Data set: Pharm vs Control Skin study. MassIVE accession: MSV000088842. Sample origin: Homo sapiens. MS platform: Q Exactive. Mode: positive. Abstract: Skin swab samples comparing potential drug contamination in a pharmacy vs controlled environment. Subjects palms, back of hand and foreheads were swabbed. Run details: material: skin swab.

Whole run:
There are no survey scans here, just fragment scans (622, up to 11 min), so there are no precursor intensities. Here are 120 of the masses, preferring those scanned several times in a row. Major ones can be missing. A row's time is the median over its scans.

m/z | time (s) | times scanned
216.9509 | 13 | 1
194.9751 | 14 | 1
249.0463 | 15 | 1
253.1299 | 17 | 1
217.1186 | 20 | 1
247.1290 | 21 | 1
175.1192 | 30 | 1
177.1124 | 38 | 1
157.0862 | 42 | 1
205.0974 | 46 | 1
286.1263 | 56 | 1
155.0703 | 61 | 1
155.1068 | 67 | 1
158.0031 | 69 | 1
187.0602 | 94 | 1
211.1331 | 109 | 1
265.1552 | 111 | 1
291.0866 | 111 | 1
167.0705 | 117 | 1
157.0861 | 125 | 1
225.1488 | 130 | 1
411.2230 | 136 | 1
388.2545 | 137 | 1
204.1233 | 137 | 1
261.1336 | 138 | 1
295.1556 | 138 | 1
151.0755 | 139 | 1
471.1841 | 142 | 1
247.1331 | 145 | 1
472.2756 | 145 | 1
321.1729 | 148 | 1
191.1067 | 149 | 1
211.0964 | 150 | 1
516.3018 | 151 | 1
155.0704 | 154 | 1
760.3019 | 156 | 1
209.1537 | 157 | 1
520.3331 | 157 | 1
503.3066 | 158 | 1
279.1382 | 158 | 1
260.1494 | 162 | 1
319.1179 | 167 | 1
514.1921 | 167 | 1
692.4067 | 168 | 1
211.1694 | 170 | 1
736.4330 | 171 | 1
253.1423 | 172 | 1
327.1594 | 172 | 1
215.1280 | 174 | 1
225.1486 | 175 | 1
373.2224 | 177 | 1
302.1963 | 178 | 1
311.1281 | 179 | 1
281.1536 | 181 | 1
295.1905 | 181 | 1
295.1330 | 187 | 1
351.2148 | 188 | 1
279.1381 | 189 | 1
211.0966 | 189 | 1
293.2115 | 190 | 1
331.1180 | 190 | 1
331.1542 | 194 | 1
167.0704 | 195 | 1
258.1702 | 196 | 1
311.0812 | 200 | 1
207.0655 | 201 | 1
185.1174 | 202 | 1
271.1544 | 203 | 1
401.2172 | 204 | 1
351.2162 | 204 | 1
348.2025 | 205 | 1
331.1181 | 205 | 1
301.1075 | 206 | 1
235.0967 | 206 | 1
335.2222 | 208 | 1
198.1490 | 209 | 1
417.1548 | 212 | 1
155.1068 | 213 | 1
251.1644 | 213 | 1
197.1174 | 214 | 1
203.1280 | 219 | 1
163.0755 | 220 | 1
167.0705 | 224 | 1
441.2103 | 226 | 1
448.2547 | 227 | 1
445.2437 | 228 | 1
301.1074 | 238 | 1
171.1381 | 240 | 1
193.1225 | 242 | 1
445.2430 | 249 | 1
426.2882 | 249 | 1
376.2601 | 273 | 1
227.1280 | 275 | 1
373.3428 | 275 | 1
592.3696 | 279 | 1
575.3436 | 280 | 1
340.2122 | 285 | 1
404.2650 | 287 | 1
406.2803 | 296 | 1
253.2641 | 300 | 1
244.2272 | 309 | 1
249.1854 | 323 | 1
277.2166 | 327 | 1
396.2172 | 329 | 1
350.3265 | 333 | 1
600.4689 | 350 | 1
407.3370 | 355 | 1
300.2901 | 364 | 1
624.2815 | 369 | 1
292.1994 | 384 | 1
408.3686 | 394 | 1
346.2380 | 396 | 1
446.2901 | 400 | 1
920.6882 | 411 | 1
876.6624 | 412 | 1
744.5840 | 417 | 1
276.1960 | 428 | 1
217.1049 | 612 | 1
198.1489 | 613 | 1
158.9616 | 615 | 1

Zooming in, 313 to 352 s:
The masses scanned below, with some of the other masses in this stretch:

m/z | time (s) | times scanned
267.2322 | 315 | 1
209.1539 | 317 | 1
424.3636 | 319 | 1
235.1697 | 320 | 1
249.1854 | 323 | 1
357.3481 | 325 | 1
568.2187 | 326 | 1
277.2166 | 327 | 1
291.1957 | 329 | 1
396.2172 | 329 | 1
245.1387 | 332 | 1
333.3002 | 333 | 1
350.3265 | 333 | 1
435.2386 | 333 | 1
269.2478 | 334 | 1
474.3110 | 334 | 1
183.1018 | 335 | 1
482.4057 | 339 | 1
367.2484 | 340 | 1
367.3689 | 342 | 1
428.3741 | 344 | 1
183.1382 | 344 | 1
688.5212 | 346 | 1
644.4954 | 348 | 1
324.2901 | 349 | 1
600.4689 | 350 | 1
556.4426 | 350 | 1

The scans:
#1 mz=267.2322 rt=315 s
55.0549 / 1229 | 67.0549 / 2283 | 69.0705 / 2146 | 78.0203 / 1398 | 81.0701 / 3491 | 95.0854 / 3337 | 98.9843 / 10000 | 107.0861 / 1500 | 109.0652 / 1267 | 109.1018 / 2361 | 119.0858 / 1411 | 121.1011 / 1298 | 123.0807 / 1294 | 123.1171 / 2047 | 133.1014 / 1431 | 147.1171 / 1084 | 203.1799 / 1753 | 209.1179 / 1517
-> Likely formula C17H30O2 ([M+H]+, ion C17H31O2+). (p = 0.76).
Peak assignments: 203.1799 C15H23+; 133.1014 C10H13+; 123.1171 C9H15+; 123.0807 C8H11O+; 121.1011 C9H13+; 119.0858 C9H11+; 109.1018 C8H13+; 109.0652 C7H9O+; 107.0861 C8H11+; 95.0854 C7H11+; 81.0701 C6H9+; 69.0705 C5H9+; 67.0549 C5H7+; 55.0549 C4H7+

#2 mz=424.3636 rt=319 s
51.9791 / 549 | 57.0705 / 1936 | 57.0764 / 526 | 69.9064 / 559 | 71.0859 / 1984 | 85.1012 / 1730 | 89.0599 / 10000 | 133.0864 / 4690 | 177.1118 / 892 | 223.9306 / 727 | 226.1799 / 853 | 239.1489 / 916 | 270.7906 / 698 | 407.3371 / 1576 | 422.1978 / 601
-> Tentatively Laureth-5, CCCCCCCCCCCCOCCOCCOCCOCCOCCO or a related isomer (C22H46O6, [M+NH4]+). (p = 0.67). Class: Organooxygen compounds.
Peak assignments: 407.3371 C22H47O6+; 239.1489 C10H23O6+; 226.1799 C13H24NO2+; 85.1012 C6H13+; 71.0859 C5H11+; 57.0705 C4H9+

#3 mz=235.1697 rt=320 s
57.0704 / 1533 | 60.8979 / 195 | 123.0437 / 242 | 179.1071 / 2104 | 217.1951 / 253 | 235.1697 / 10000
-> [M+H]+ of C15H22O2, probably 3,5-Ditert-butyl-4-hydroxybenzaldehyde, CC(C)(C)c1cc(C=O)cc(C(C)(C)C)c1O. (p = 0.88).
Peak assignments: 235.1697 precursor; 179.1071 C11H15O2+ from *c1cc(C=O)cc(C(C)(C)C)c1O; 123.0437 C7H7O2+; 57.0704 C4H9+ from *C(C)(C)C
Candidates for C15H22O2 [M+H]+, with the chance of each: 3,5-Ditert-butyl-4-hydroxybenzaldehyde, CC(C)(C)c1cc(C=O)cc(C(C)(C)C)c1O (88%); 3,5-Di-tert-butylsalicylaldehyde, CC(C)(C)c1cc(C=O)c(O)c(C(C)(C)C)c1 (6%); other (6%)

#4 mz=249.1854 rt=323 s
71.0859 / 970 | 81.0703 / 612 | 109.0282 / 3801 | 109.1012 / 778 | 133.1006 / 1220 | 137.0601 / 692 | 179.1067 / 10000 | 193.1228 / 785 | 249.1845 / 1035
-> Ion formula C16H25O2+; adduct and structure open. (p = 0.99).
Peak assignments: 249.1845 precursor; 193.1228 C12H17O2+; 179.1067 C11H15O2+; 137.0601 C8H9O2+; 133.1006 C10H13+; 109.1012 C8H13+; 109.0282 C6H5O2+; 81.0703 C6H9+; 71.0859 C5H11+
Candidates for C16H24O2 [M+H]+, with the chance of each: 2,5-bis(2-methylbutan-2-yl)cyclohexa-2,5-diene-1,4-dione, CCC(C)(C)C1=CC(=O)C(C(C)(C)CC)=CC1=O (26%); 11-hydroxyhexadeca-7,9-diyn-6-one, CCCCCC(=O)C#CC#CC(O)CCCCC (12%); other (62%)

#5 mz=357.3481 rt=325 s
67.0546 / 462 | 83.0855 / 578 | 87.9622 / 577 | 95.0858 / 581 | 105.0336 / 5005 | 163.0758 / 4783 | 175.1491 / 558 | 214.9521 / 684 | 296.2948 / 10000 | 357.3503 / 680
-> Likely formula C21H44N2O2 ([M+H]+, ion C21H45N2O2+). (p = 0.85).
Peak assignments: 357.3503 precursor; 296.2948 C19H38NO+; 175.1491 C13H19+; 95.0858 C7H11+; 83.0855 C6H11+; 67.0546 C5H7+
Candidates for C21H44N2O2 [M+H]+, with the chance of each: 3-(hexadecanoylamino)-N,N-dimethylpropan-1-amine oxide, CCCCCCCCCCCCCCCC(=O)NCCC[N+](C)(C)[O-] (49%); other (51%)

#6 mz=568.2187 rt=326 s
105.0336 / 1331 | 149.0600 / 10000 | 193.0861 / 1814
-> Likely formula C30H30O10 ([M+NH4]+, ion C30H34NO10+). (p = 0.99).
Peak assignments: 193.0861 C11H13O3+; 149.0600 C9H9O2+; 105.0336 C7H5O+
Candidates for C30H30O10 [M+NH4]+, with the chance of each: O=C(OCCOCCOC(=O)c1ccccc1C(=O)OCCOCCOC(=O)c1ccccc1)c1ccccc1 (in silico) (19%); other (81%)

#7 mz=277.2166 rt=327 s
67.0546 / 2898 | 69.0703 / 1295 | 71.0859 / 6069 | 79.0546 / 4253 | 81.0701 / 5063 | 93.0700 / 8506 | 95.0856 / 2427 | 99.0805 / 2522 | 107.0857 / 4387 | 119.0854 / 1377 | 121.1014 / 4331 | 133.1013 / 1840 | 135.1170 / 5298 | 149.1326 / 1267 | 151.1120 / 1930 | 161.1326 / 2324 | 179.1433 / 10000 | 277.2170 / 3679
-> Ion formula C18H29O2+; adduct and structure open. (p = 1.00).
Peak assignments: 277.2170 precursor; 179.1433 C12H19O+; 161.1326 C12H17+; 151.1120 C10H15O+; 149.1326 C11H17+; 135.1170 C10H15+; 133.1013 C10H13+; 121.1014 C9H13+; 119.0854 C9H11+; 107.0857 C8H11+; 99.0805 C6H11O+; 95.0856 C7H11+; 93.0700 C7H9+; 81.0701 C6H9+; 79.0546 C6H7+; 71.0859 C5H11+; 69.0703 C5H9+; 67.0546 C5H7+

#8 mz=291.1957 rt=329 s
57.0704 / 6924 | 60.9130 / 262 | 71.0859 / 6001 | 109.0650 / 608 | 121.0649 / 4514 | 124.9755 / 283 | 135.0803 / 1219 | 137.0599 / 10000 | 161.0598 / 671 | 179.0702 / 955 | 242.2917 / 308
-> Ion formula C18H27O3+; adduct and structure open. (p = 0.97).
Peak assignments: 179.0702 C10H11O3+; 161.0598 C10H9O2+; 137.0599 C8H9O2+; 135.0803 C9H11O+; 121.0649 C8H9O+; 109.0650 C7H9O+; 71.0859 C5H11+; 57.0704 C4H9+
Candidates for C18H28O4 [M+H-H2O]+, with the chance of each: CCCCC(CC)COC(=O)CC(O)c1ccc(OC)cc1 (in silico) (15%); other (85%)

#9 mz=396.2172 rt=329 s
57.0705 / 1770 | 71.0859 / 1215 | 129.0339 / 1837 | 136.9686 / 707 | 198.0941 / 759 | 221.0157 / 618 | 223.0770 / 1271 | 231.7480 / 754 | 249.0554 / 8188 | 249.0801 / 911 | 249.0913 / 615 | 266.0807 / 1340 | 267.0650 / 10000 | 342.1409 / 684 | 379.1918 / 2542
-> Likely formula C24H26O4 ([M+NH4]+, ion C24H30NO4+). (p = 0.77).
Peak assignments: 379.1918 C24H27O4+; 267.0650 C16H11O4+; 266.0807 C16H12NO3+; 249.0913 C17H13O2+; 129.0339 C9H5O+; 71.0859 C5H11+; 57.0705 C4H9+

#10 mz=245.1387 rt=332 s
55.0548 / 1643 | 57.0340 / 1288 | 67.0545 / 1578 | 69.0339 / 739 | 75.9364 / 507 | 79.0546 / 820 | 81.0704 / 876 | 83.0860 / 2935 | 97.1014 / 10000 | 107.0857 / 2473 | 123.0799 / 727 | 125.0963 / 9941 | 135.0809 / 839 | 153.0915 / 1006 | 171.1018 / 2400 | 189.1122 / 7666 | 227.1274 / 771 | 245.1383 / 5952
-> Ion formula C12H21O5+; adduct and structure open. (p = 1.00).
Peak assignments: 245.1383 precursor; 227.1274 C12H19O4+; 189.1122 C9H17O4+; 171.1018 C9H15O3+; 153.0915 C9H13O2+; 135.0809 C9H11O+; 125.0963 C8H13O+; 123.0799 C8H11O+; 107.0857 C8H11+; 97.1014 C7H13+; 83.0860 C6H11+; 81.0704 C6H9+; 79.0546 C6H7+; 69.0339 C4H5O+; 67.0545 C5H7+; 57.0340 C3H5O+; 55.0548 C4H7+

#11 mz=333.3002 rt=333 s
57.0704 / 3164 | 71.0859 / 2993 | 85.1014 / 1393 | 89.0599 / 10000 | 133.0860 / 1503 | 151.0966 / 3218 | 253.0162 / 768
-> Tentatively 2-[2-(2-tridecoxyethoxy)ethoxy]ethanol, CCCCCCCCCCCCCOCCOCCOCCO or a related isomer (C19H40O4, [M+H]+). (p = 0.64).
Peak assignments: 151.0966 C6H15O4+; 85.1014 C6H13+; 71.0859 C5H11+; 57.0704 C4H9+

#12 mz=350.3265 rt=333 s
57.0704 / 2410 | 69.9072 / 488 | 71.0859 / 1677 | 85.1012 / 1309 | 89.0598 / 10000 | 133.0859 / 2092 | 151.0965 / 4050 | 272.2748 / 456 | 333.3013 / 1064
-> Appears at about the same time as scan 11, and the two masses fit one molecule, C19H40O4, as [M+H]+ there and [M+NH4]+ here. Tentatively 2-[2-(2-tridecoxyethoxy)ethoxy]ethanol, CCCCCCCCCCCCCOCCOCCOCCO or a related isomer (C19H40O4, [M+NH4]+). (p = 0.58).
Peak assignments: 333.3013 C19H41O4+; 151.0965 C6H15O4+; 85.1012 C6H13+; 71.0859 C5H11+; 57.0704 C4H9+

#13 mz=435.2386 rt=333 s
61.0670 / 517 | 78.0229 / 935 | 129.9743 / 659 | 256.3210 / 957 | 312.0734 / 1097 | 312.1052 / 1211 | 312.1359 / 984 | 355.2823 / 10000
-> Tentatively 2-[2-(2-tridecoxyethoxy)ethoxy]ethyl hydrogen sulfate, CCCCCCCCCCCCCOCCOCCOCCOS(=O)(=O)O or a related isomer (C19H40O7S, [M+Na]+). (p = 0.65).
Peak assignments: 355.2823 C19H40NaO4+

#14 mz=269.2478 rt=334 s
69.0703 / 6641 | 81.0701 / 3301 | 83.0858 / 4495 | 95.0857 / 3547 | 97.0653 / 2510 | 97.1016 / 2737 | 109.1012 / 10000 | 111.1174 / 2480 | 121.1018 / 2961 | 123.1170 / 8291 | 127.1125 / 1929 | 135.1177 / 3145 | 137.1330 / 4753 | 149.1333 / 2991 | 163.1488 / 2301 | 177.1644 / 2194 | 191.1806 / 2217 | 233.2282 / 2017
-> Likely formula C17H32O2 ([M+H]+, ion C17H33O2+). (p = 0.85).
Peak assignments: 191.1806 C14H23+; 137.1330 C10H17+; 135.1177 C10H15+; 127.1125 C8H15O+; 123.1170 C9H15+; 121.1018 C9H13+; 111.1174 C8H15+; 109.1012 C8H13+; 97.1016 C7H13+; 97.0653 C6H9O+; 95.0857 C7H11+; 83.0858 C6H11+; 81.0701 C6H9+; 69.0703 C5H9+
Candidates for C17H32O2 [M+H]+, with the chance of each: CC(O)CC1C(C)(O)CCC2C(C)(C)CCCC21C (16%); other (84%)

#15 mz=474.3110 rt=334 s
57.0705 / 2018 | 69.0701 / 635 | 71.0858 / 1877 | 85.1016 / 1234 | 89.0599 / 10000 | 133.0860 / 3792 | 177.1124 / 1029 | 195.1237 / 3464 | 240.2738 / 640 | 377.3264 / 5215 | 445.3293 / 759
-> Tentatively CCCCCCCCCCCCCOCCOCCOCCOCCOS(=O)(=O)O or a related isomer (C21H44O8S, [M+NH4]+). (p = 0.61).
Peak assignments: 377.3264 C21H45O5+; 195.1237 C8H19O5+; 177.1124 C8H17O4+; 133.0860 C6H13O3+; 89.0599 C4H9O2+; 85.1016 C6H13+; 71.0858 C5H11+; 69.0701 C5H9+; 57.0705 C4H9+

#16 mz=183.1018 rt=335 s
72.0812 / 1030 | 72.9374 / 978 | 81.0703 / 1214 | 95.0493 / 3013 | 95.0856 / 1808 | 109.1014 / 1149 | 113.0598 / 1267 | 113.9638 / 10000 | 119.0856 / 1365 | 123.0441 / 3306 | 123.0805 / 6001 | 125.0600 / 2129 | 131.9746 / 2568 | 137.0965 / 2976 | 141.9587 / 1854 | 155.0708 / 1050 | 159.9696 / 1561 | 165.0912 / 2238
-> Likely formula C10H14O3 ([M+H]+, ion C10H15O3+). (p = 0.80).
Peak assignments: 165.0912 C10H13O2+; 155.0708 C8H11O3+; 137.0965 C9H13O+; 125.0600 C7H9O2+; 123.0805 C8H11O+; 123.0441 C7H7O2+; 119.0856 C9H11+; 113.0598 C6H9O2+; 109.1014 C8H13+; 95.0856 C7H11+; 95.0493 C6H7O+; 81.0703 C6H9+

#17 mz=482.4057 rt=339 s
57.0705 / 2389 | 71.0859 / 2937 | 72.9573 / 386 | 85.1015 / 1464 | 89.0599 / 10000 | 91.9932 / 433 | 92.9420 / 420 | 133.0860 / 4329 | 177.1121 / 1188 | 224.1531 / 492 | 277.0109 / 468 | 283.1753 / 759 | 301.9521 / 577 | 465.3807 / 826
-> Likely formula C25H52O7 ([M+NH4]+, ion C25H56NO7+). (p = 0.97).
Peak assignments: 283.1753 C12H27O7+; 85.1015 C6H13+; 71.0859 C5H11+; 57.0705 C4H9+

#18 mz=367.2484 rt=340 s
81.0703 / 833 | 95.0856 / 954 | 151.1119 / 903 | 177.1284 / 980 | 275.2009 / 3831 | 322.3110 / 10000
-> Ion formula C21H35O5+; adduct and structure open. A better scan would help confirm this. Some main peaks are unassigned, so the spectrum may be mixed.

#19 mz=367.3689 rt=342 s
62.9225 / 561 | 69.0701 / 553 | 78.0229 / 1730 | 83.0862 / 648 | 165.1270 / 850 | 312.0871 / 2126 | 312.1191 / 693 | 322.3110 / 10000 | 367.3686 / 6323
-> Tentatively N-[3-(dimethylamino)propyl]octadec-9-enamide, CCCCCCCCC=CCCCCCCCC(=O)NCCCN(C)C or a related isomer (C23H46N2O, [M+H]+). (p = 0.54).
Peak assignments: 367.3686 precursor; 322.3110 C21H40NO+; 165.1270 C11H17O+; 83.0862 C6H11+; 69.0701 C5H9+

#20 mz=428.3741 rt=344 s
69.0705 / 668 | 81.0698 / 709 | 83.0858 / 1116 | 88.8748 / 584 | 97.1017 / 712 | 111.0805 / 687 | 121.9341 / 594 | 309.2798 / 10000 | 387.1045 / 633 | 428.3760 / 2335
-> Ion formula C25H50NO4+; adduct and structure open. (p = 0.99).
Peak assignments: 428.3760 precursor; 309.2798 C20H37O2+; 111.0805 C7H11O+; 97.1017 C7H13+; 83.0858 C6H11+; 81.0698 C6H9+; 69.0705 C5H9+
Candidates for C25H50NO4 [M]+, with the chance of each: CCCCCCCCC=CCCCCCCCC(=O)OCC[N+](C)(CCO)CCO (21%); CCCCCCCCC=CCCCCCCCC(=O)OCC[N+](C)(C)CC(O)CO (4%); other (75%)

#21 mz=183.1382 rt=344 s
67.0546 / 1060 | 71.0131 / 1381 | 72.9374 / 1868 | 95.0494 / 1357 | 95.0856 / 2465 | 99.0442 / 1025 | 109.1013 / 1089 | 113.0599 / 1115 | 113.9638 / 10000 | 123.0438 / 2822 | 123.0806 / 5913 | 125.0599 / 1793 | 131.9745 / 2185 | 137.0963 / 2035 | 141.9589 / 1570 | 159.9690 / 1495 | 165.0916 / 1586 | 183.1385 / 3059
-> Likely formula C11H18O2 ([M+H]+, ion C11H19O2+).

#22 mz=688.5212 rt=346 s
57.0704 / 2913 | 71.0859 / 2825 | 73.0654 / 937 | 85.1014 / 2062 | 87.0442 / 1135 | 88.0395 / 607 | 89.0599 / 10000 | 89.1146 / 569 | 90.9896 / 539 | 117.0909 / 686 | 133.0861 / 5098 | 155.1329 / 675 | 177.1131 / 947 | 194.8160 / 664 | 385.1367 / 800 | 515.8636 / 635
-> Tentatively CCCCCCCCCCCCOCCOCCOCCOCCOCCOCCOCCOCCOCCOCCOCCO or a related isomer (C34H70O12, [M+NH4]+). (p = 0.56).
Peak assignments: 177.1131 C8H17O4+; 133.0861 C6H13O3+; 117.0909 C6H13O2+; 89.0599 C4H9O2+; 87.0442 C4H7O2+; 85.1014 C6H13+; 73.0654 C4H9O+; 71.0859 C5H11+; 57.0704 C4H9+

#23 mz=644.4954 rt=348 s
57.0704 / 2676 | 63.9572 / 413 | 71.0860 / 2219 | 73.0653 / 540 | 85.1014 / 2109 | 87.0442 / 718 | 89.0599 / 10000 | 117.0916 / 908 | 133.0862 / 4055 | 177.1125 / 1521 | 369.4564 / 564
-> Tentatively CCCCCCCCCCCCOCCOCCOCCOCCOCCOCCOCCOCCOCCOCCO or a related isomer (C32H66O11, [M+NH4]+). (p = 0.53).
Peak assignments: 177.1125 C8H17O4+; 133.0862 C6H13O3+; 117.0916 C6H13O2+; 89.0599 C4H9O2+; 87.0442 C4H7O2+; 85.1014 C6H13+; 73.0653 C4H9O+; 71.0860 C5H11+; 57.0704 C4H9+

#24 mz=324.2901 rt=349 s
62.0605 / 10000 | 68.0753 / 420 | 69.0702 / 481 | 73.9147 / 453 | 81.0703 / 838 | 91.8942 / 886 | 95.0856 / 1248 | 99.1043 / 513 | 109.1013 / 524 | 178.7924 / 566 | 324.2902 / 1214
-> Lipid: NAE 18:2 (C20H37NO2, [M+H]+).
Peak assignments: 324.2902 precursor; 109.1013 C8H13+; 95.0856 C7H11+; 81.0703 C6H9+; 69.0702 C5H9+; 62.0605 C2H8NO+

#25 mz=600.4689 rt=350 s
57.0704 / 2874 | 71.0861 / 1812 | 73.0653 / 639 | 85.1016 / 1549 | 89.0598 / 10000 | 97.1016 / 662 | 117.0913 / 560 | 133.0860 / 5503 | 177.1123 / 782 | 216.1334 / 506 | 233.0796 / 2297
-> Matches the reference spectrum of Polidocanol. Formula C30H62O10, ion [M+NH4]+, structure CCCCCCCCCCCCOCCOCCOCCOCCOCCOCCOCCOCCOCCO. Chain, branch and double-bond positions are not determined.
Peak assignments: 177.1123 C8H17O4+; 133.0860 C6H13O3+; 117.0913 C6H13O2+; 89.0598 C4H9O2+; 85.1016 C6H13+; 73.0653 C4H9O+; 71.0861 C5H11+; 57.0704 C4H9+

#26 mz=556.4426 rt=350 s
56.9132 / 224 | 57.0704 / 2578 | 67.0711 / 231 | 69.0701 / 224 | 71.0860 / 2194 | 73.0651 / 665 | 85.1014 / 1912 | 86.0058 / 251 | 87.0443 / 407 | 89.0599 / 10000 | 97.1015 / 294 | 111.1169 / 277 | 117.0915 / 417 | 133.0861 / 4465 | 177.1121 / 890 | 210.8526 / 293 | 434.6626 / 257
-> [M+NH4]+ of C28H58O9; probably Octaethylene glycol monododecyl ether, CCCCCCCCCCCCOCCOCCOCCOCCOCCOCCOCCOCCO or a near isomer. (p = 0.74). Class: Organooxygen compounds.
Peak assignments: 177.1121 C8H17O4+; 133.0861 C6H13O3+; 117.0915 C6H13O2+; 89.0599 C4H9O2+; 87.0443 C4H7O2+; 85.1014 C6H13+; 73.0651 C4H9O+; 71.0860 C5H11+; 57.0704 C4H9+

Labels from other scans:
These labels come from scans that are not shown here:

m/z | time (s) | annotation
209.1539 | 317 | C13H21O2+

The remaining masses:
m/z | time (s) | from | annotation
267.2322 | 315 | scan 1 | probably C17H30O2 [M+H]+
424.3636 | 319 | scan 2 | tentatively Laureth-5 or an isomer, C22H46O6 [M+NH4]+, usually a lab contaminant
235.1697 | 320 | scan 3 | likely 3,5-Ditert-butyl-4-hydroxybenzaldehyde, C15H22O2 [M+H]+, usually a lab contaminant
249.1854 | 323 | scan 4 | C16H25O2+
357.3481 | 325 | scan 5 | probably C21H44N2O2 [M+H]+
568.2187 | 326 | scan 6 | probably C30H30O10 [M+NH4]+
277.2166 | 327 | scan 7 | C18H29O2+
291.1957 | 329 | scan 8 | C18H27O3+
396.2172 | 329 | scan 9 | probably C24H26O4 [M+NH4]+
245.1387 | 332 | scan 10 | C12H21O5+
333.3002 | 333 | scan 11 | tentatively 2-[2-(2-tridecoxyethoxy)ethoxy]ethanol or an isomer, C19H40O4 [M+H]+, usually a lab contaminant
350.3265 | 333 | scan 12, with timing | probably [M+NH4]+ of the molecule that gives 333.3002 (tentatively 2-[2-(2-tridecoxyethoxy)ethoxy]ethanol or an isomer), usually a lab contaminant
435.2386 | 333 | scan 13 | tentatively 2-[2-(2-tridecoxyethoxy)ethoxy]ethyl hydrogen sulfate or an isomer, C19H40O7S [M+Na]+, usually a lab contaminant
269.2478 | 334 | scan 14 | probably C17H32O2 [M+H]+
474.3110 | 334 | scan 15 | tentatively CCCCCCCCCCCCCOCCOCCOCCOCCOS(=O)(=O)O or an isomer, C21H44O8S [M+NH4]+, usually a lab contaminant
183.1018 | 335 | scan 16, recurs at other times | probably C10H14O3 [M+H]+ (perhaps background, or a peak's tail)
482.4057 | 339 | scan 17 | probably C25H52O7 [M+NH4]+
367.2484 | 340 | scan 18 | probably C21H35O5+ (the spectrum may be mixed)
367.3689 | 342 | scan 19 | tentatively N-[3-(dimethylamino)propyl]octadec-9-enamide or an isomer, C23H46N2O [M+H]+
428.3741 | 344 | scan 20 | C25H50NO4+
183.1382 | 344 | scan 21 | probably C11H18O2 [M+H]+
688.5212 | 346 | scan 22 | tentatively CCCCCCCCCCCCOCCOCCOCCOCCOCCOCCOCCOCCOCCOCCOCCO or an isomer, C34H70O12 [M+NH4]+, usually a lab contaminant
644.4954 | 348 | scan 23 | tentatively CCCCCCCCCCCCOCCOCCOCCOCCOCCOCCOCCOCCOCCOCCO or an isomer, C32H66O11 [M+NH4]+, usually a lab contaminant
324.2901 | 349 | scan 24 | NAE 18:2, C20H37NO2 [M+H]+
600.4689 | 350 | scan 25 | putatively Polidocanol or an isomer, C30H62O10 [M+NH4]+, usually a lab contaminant
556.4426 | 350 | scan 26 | likely Octaethylene glycol monododecyl ether or an isomer, C28H58O9 [M+NH4]+, usually a lab contaminant

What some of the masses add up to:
- At 333 s, 2 masses probably come from one molecule, tentatively 2-[2-(2-tridecoxyethoxy)ethoxy]ethanol or an isomer (C19H40O4), usually a lab contaminant: 333.3002 [M+H]+ and 350.3265 [M+NH4]+.